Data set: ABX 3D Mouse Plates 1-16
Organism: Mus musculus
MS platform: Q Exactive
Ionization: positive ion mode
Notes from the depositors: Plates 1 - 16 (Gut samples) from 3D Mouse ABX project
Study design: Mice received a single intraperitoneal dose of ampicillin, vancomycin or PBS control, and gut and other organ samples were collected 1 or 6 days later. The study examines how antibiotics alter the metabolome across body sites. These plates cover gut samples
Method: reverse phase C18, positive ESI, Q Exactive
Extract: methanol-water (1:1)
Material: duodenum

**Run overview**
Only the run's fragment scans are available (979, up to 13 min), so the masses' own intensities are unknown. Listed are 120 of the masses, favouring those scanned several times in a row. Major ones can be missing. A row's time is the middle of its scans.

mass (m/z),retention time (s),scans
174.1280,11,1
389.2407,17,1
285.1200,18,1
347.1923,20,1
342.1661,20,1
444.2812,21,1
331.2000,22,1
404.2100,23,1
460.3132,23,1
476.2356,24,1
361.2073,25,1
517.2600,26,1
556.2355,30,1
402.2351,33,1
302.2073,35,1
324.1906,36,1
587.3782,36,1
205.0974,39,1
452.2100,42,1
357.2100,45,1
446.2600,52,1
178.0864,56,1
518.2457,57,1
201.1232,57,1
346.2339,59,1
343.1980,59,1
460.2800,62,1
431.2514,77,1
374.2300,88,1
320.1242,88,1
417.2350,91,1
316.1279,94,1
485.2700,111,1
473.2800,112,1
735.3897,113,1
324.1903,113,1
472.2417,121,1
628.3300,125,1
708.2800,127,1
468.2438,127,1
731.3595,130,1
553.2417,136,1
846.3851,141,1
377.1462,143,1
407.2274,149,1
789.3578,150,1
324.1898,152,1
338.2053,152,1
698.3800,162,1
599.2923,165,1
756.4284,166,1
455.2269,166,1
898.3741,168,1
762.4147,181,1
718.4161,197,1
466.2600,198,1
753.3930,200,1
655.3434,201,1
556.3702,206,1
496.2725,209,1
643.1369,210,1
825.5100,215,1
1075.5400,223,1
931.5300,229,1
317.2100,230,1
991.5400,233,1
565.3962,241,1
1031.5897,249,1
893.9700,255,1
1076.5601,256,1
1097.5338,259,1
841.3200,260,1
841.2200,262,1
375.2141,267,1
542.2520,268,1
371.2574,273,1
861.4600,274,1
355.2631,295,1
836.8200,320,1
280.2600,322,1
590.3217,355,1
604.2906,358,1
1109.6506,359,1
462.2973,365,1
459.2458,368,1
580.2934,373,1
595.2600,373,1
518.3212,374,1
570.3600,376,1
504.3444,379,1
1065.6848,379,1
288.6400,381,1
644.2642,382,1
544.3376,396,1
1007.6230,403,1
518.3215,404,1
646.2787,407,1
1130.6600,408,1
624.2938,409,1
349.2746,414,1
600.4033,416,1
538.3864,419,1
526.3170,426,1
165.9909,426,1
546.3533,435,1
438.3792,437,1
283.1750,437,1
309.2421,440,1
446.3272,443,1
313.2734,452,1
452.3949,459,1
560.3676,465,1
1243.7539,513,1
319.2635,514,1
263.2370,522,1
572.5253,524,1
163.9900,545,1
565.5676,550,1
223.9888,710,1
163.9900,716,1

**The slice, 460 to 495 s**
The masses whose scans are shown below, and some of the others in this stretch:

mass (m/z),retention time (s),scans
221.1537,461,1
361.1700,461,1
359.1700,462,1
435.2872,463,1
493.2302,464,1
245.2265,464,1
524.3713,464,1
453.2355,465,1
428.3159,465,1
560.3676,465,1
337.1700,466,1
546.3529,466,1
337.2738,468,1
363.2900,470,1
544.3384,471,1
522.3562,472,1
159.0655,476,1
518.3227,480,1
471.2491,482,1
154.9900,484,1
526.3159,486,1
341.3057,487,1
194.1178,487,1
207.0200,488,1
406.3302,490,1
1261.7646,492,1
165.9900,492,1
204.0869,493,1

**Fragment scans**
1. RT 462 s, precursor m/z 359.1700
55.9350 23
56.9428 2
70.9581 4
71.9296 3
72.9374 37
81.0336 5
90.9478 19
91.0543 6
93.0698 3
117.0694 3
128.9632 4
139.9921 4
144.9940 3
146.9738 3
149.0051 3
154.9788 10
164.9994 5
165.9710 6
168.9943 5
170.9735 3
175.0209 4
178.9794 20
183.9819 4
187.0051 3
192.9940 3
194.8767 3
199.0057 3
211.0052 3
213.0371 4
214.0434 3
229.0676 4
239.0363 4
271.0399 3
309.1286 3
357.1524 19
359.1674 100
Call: Likely iron adduct ion: FeC17H35O2S+.

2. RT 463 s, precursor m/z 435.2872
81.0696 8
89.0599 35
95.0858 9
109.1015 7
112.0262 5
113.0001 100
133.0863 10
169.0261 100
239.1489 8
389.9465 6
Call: Likely formula C22H43O6P ([M+H]+, ion C22H44O6P+). This scan alone may not settle the call.
Chance of each structure for C22H43O6P [M+H]+:
CCCCCCCCC=CCCCCCCC=COCC(O)COP(=O)(O)OC (in silico) 12%
not listed 88%
Annotated peaks:
81.0696 C6H9+
95.0858 C7H11+
109.1015 C8H13+
113.0001 CH6O4P+
169.0261 C4H10O5P+

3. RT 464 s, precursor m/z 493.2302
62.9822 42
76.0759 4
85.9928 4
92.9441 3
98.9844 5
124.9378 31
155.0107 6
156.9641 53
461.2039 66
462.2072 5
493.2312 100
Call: Precursor loses CH4O to 461.2039. Small ions: 76.0759 C3H10NO+. Formula: undetermined. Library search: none.

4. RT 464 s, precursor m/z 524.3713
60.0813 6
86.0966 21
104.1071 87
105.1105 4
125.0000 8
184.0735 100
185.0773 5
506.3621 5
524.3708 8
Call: Fragments are those of a lysophosphatidylcholine. Mass fits LPC 18:0, C26H54NO7P, as [M+H]+.
Annotated peaks:
60.0813 C3H10N+
86.0966 C5H12N+
104.1071 C5H14NO+
125.0000 C2H6O4P+
184.0735 C5H15NO4P+
506.3621 C26H53NO6P+ (loss of H2O)
524.3708 precursor

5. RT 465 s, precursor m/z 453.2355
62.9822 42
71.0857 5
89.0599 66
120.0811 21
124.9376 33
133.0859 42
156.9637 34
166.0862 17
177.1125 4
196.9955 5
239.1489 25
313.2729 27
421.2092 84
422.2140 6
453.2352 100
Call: Precursor loses CH4O to 421.2092. Small ions: 133.0859 C6H13O3+, 120.0811 C8H10N+, 89.0599 C4H9O2+, 71.0857 C5H11+. Commonly read as 133.0859 (polyethylene glycol unit), 120.0811 (phenylalanine immonium), 89.0599 (polyethylene glycol unit), though other structures fit. Formula: undetermined. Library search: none.

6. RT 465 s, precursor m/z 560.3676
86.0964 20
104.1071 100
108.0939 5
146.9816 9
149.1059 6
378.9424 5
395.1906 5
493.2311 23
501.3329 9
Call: Likely formula C27H56NO7P ([M+Na]+, ion C27H56NNaO7P+). Likely class: Glycerophospholipids. This scan alone may not settle the call.
Annotated peaks:
86.0964 C5H12N+
104.1071 C5H14NO+
146.9816 C2H5NaO4P+

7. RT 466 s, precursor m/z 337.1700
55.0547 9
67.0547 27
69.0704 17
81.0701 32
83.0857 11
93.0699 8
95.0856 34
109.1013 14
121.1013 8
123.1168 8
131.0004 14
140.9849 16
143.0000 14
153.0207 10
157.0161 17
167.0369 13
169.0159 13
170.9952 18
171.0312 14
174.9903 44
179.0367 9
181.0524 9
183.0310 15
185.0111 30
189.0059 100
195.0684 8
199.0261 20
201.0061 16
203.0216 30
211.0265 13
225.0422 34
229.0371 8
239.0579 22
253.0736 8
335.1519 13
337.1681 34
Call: Small ions: 123.1168 C9H15+, 121.1013 C9H13+, 109.1013 C8H13+, 95.0856 C7H11+, 93.0699 C7H9+, 83.0857 C6H11+, 81.0701 C6H9+, 69.0704 C5H9+, 67.0547 C5H7+, 55.0547 C4H7+. Formula: undetermined. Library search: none.

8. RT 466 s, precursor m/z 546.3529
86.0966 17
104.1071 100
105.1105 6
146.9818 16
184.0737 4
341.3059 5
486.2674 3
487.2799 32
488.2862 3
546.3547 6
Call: Appears at about the same time as scan 4, and the two masses fit one molecule, C26H54NO7P, as [M+H]+ there and [M+Na]+ here. So this ion is probably C26H54NNaO7P+.
Annotated peaks:
86.0966 C5H12N+
104.1071 C5H14NO+
146.9818 C2H5NaO4P+
341.3059 C21H41O3+
487.2799 C23H45NaO7P+ (loss of C3H9N)
546.3547 precursor

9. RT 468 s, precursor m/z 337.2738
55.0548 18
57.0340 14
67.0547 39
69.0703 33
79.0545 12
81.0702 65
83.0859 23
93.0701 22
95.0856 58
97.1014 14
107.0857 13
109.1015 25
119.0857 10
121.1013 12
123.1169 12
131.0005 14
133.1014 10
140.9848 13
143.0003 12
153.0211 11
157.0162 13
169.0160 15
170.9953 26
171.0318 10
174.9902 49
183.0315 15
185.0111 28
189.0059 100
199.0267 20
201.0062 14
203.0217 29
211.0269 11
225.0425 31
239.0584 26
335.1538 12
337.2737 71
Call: Ion formula C21H37O3+; adduct and structure open.

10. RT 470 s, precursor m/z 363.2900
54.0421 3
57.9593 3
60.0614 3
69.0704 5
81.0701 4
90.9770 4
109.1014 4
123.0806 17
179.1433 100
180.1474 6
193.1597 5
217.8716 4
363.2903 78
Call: [M+H]+ of C23H38O3; a weak lead is methyl 11-(3,4-dimethyl-5-pentylfuran-2-yl)undec-10-enoate, CCCCCc1oc(C=CCCCCCCCCC(=O)OC)c(C)c1C or something close to it.
Annotated peaks:
69.0704 C5H9+
109.1014 C8H13+
123.0806 C8H11O+
179.1433 C12H19O+
193.1597 C13H21O+
363.2903 precursor

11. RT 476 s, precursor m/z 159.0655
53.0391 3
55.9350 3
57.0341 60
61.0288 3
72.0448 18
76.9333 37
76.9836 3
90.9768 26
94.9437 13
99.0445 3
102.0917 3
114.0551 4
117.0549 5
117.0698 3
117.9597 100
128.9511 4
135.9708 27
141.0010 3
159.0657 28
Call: Ion formula probably C7H11O4+.

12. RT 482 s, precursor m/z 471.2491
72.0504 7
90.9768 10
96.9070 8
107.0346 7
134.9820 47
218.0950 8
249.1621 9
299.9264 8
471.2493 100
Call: [M+Na]+ of C22H41O7P; a weak lead is CCCCCC=CCC=CCCCCCCCC(=O)OCC(O)COP(=O)(O)OC or something close to it. Likely class: Glycerophospholipids. This scan alone may not settle the call.
Chance of each structure for C22H41O7P [M+Na]+:
CCCCCC=CCC=CCCCCCCCC(=O)OCC(O)COP(=O)(O)OC 33%
CCCCCC=CCC=CCCCCCCCC(=O)OC(CO)COP(=O)(O)OC (in silico) 3%
not listed 64%
Annotated peaks:
107.0346 C3H7O4+
134.9820 CH5NaO4P+
218.0950 C13H14O3+•
471.2493 precursor

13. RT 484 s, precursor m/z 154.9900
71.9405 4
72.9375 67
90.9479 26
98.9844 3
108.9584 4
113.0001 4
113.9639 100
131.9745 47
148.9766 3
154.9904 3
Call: Likely inorganic or metal-containing ion.

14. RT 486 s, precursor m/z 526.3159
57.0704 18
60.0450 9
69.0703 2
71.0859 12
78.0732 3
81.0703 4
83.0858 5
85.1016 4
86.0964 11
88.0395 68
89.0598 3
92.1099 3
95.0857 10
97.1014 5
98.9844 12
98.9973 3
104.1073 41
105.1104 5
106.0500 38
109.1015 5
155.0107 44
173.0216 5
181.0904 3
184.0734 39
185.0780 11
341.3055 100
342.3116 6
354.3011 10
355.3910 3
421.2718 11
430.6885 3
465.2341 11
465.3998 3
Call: Tentatively the lipid LPS 18:0 (C24H48NO9P, [M+H]+).
Annotated peaks:
57.0704 C4H9+
60.0450 C2H6NO+
71.0859 C5H11+
81.0703 C6H9+
83.0858 C6H11+
86.0964 C5H12N+
88.0395 C3H6NO2+
95.0857 C7H11+
97.1014 C7H13+
98.9844 H4O4P+
104.1073 C5H14NO+
106.0500 C3H8NO3+
109.1015 C8H13+
155.0107 C3H8O5P+
173.0216 C3H10O6P+
184.0734 C5H15NO4P+
341.3055 C21H41O3+
354.3011 C21H40NO3+
421.2718 C21H42O6P+

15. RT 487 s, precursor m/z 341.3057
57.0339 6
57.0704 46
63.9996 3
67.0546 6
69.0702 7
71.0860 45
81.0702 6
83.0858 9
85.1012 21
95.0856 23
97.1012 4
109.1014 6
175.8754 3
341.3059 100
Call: Probably MG 18:0, C21H42O4, as [M+H-H2O]+.
Annotated peaks:
57.0339 C3H5O+
57.0704 C4H9+
67.0546 C5H7+
69.0702 C5H9+
71.0860 C5H11+
81.0702 C6H9+
83.0858 C6H11+
85.1012 C6H13+
95.0856 C7H11+
97.1012 C7H13+
109.1014 C8H13+
341.3059 precursor

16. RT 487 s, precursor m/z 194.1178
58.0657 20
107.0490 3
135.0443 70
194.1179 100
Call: [M]+ of C11H16NO2; best candidate, uncertain: (4-carboxyphenyl)methyl-trimethylazanium, C[N+](C)(C)Cc1ccc(C(=O)O)cc1.
Chance of each structure for C11H16NO2 [M]+:
(4-carboxyphenyl)methyl-trimethylazanium, C[N+](C)(C)Cc1ccc(C(=O)O)cc1 58%
(3-carboxyphenyl)methyl-trimethylazanium, C[N+](C)(C)Cc1cccc(C(=O)O)c1 6%
not listed 36%
Annotated peaks:
58.0657 C3H8N+
107.0490 C7H7O+ (loss of C4H9NO)
135.0443 C8H7O2+ (loss of C3H9N)
194.1179 precursor

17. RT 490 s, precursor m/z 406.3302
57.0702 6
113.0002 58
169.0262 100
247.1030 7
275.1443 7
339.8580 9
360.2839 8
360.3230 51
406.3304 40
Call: Ion formula probably C23H45NNaO3+. This scan alone may not settle the call.
Annotated peaks:
57.0702 C4H9+
360.3230 C22H43NNaO+ (loss of CH2O2)
406.3304 precursor

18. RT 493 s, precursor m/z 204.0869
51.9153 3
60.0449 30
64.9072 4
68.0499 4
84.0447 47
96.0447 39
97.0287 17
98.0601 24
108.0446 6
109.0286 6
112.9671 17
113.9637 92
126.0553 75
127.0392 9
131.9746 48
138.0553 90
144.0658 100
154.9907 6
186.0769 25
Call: Ion formula C8H14NO5+; adduct and structure open. Likely class: Organooxygen compounds.
Annotated peaks:
60.0449 C2H6NO+
84.0447 C4H6NO+
96.0447 C5H6NO+
97.0287 C5H5O2+
98.0601 C5H8NO+
108.0446 C6H6NO+
109.0286 C6H5O2+
126.0553 C6H8NO2+ (loss of C2H6O3)
127.0392 C6H7O3+ (loss of C2H7NO2)
138.0553 C7H8NO2+
144.0658 C6H10NO3+ (loss of C2H4O2)
186.0769 C8H12NO4+ (loss of H2O)

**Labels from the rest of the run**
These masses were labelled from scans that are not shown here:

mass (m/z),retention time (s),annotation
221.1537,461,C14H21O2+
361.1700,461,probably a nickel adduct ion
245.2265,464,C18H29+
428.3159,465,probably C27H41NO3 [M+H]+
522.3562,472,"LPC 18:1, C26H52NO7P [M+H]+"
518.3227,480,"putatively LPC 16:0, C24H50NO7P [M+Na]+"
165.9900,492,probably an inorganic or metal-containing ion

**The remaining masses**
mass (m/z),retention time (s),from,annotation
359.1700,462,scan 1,probably an iron adduct ion
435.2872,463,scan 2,probably C22H43O6P [M+H]+
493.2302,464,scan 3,unassigned
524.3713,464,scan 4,"LPC 18:0, C26H54NO7P [M+H]+"
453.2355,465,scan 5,unassigned
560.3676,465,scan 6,probably C27H56NO7P [M+Na]+
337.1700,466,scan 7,unassigned
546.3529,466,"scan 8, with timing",probably [M+Na]+ of the molecule that gives 524.3713 (LPC 18:0)
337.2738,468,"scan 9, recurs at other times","probably C21H37O3+ (perhaps background, or a peak's tail)"
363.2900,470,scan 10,"tentatively methyl 11-(3,4-dimethyl-5-pentylfuran-2-yl)undec-10-enoate or an isomer, C23H38O3 [M+H]+"
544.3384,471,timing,probably [M+Na]+ of the molecule that gives 522.3562 (LPC 18:1)
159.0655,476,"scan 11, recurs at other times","tentatively C7H11O4+ (perhaps background, or a peak's tail)"
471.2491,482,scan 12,"tentatively CCCCCC=CCC=CCCCCCCCC(=O)OCC(O)COP(=O)(O)OC or an isomer, C22H41O7P [M+Na]+"
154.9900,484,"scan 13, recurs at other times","probably an inorganic or metal-containing ion (perhaps background, or a peak's tail)"
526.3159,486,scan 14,"tentatively LPS 18:0, C24H48NO9P [M+H]+"
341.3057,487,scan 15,"likely MG 18:0, C21H42O4 [M+H-H2O]+"
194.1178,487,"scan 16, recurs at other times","tentatively (4-carboxyphenyl)methyl-trimethylazanium, C11H16NO2 [M]+, usually a lab contaminant (perhaps background, or a peak's tail)"
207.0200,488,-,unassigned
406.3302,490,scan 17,tentatively C23H45NNaO3+
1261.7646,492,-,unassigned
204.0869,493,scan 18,C8H14NO5+

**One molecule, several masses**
- At 464 s, 2 masses probably come from one molecule, LPC 18:0 (C26H54NO7P): 524.3713 [M+H]+ and 546.3529 [M+Na]+.
- At 472 s, 2 masses probably come from one molecule, LPC 18:1 (C26H52NO7P): 522.3562 [M+H]+ and 544.3384 [M+Na]+.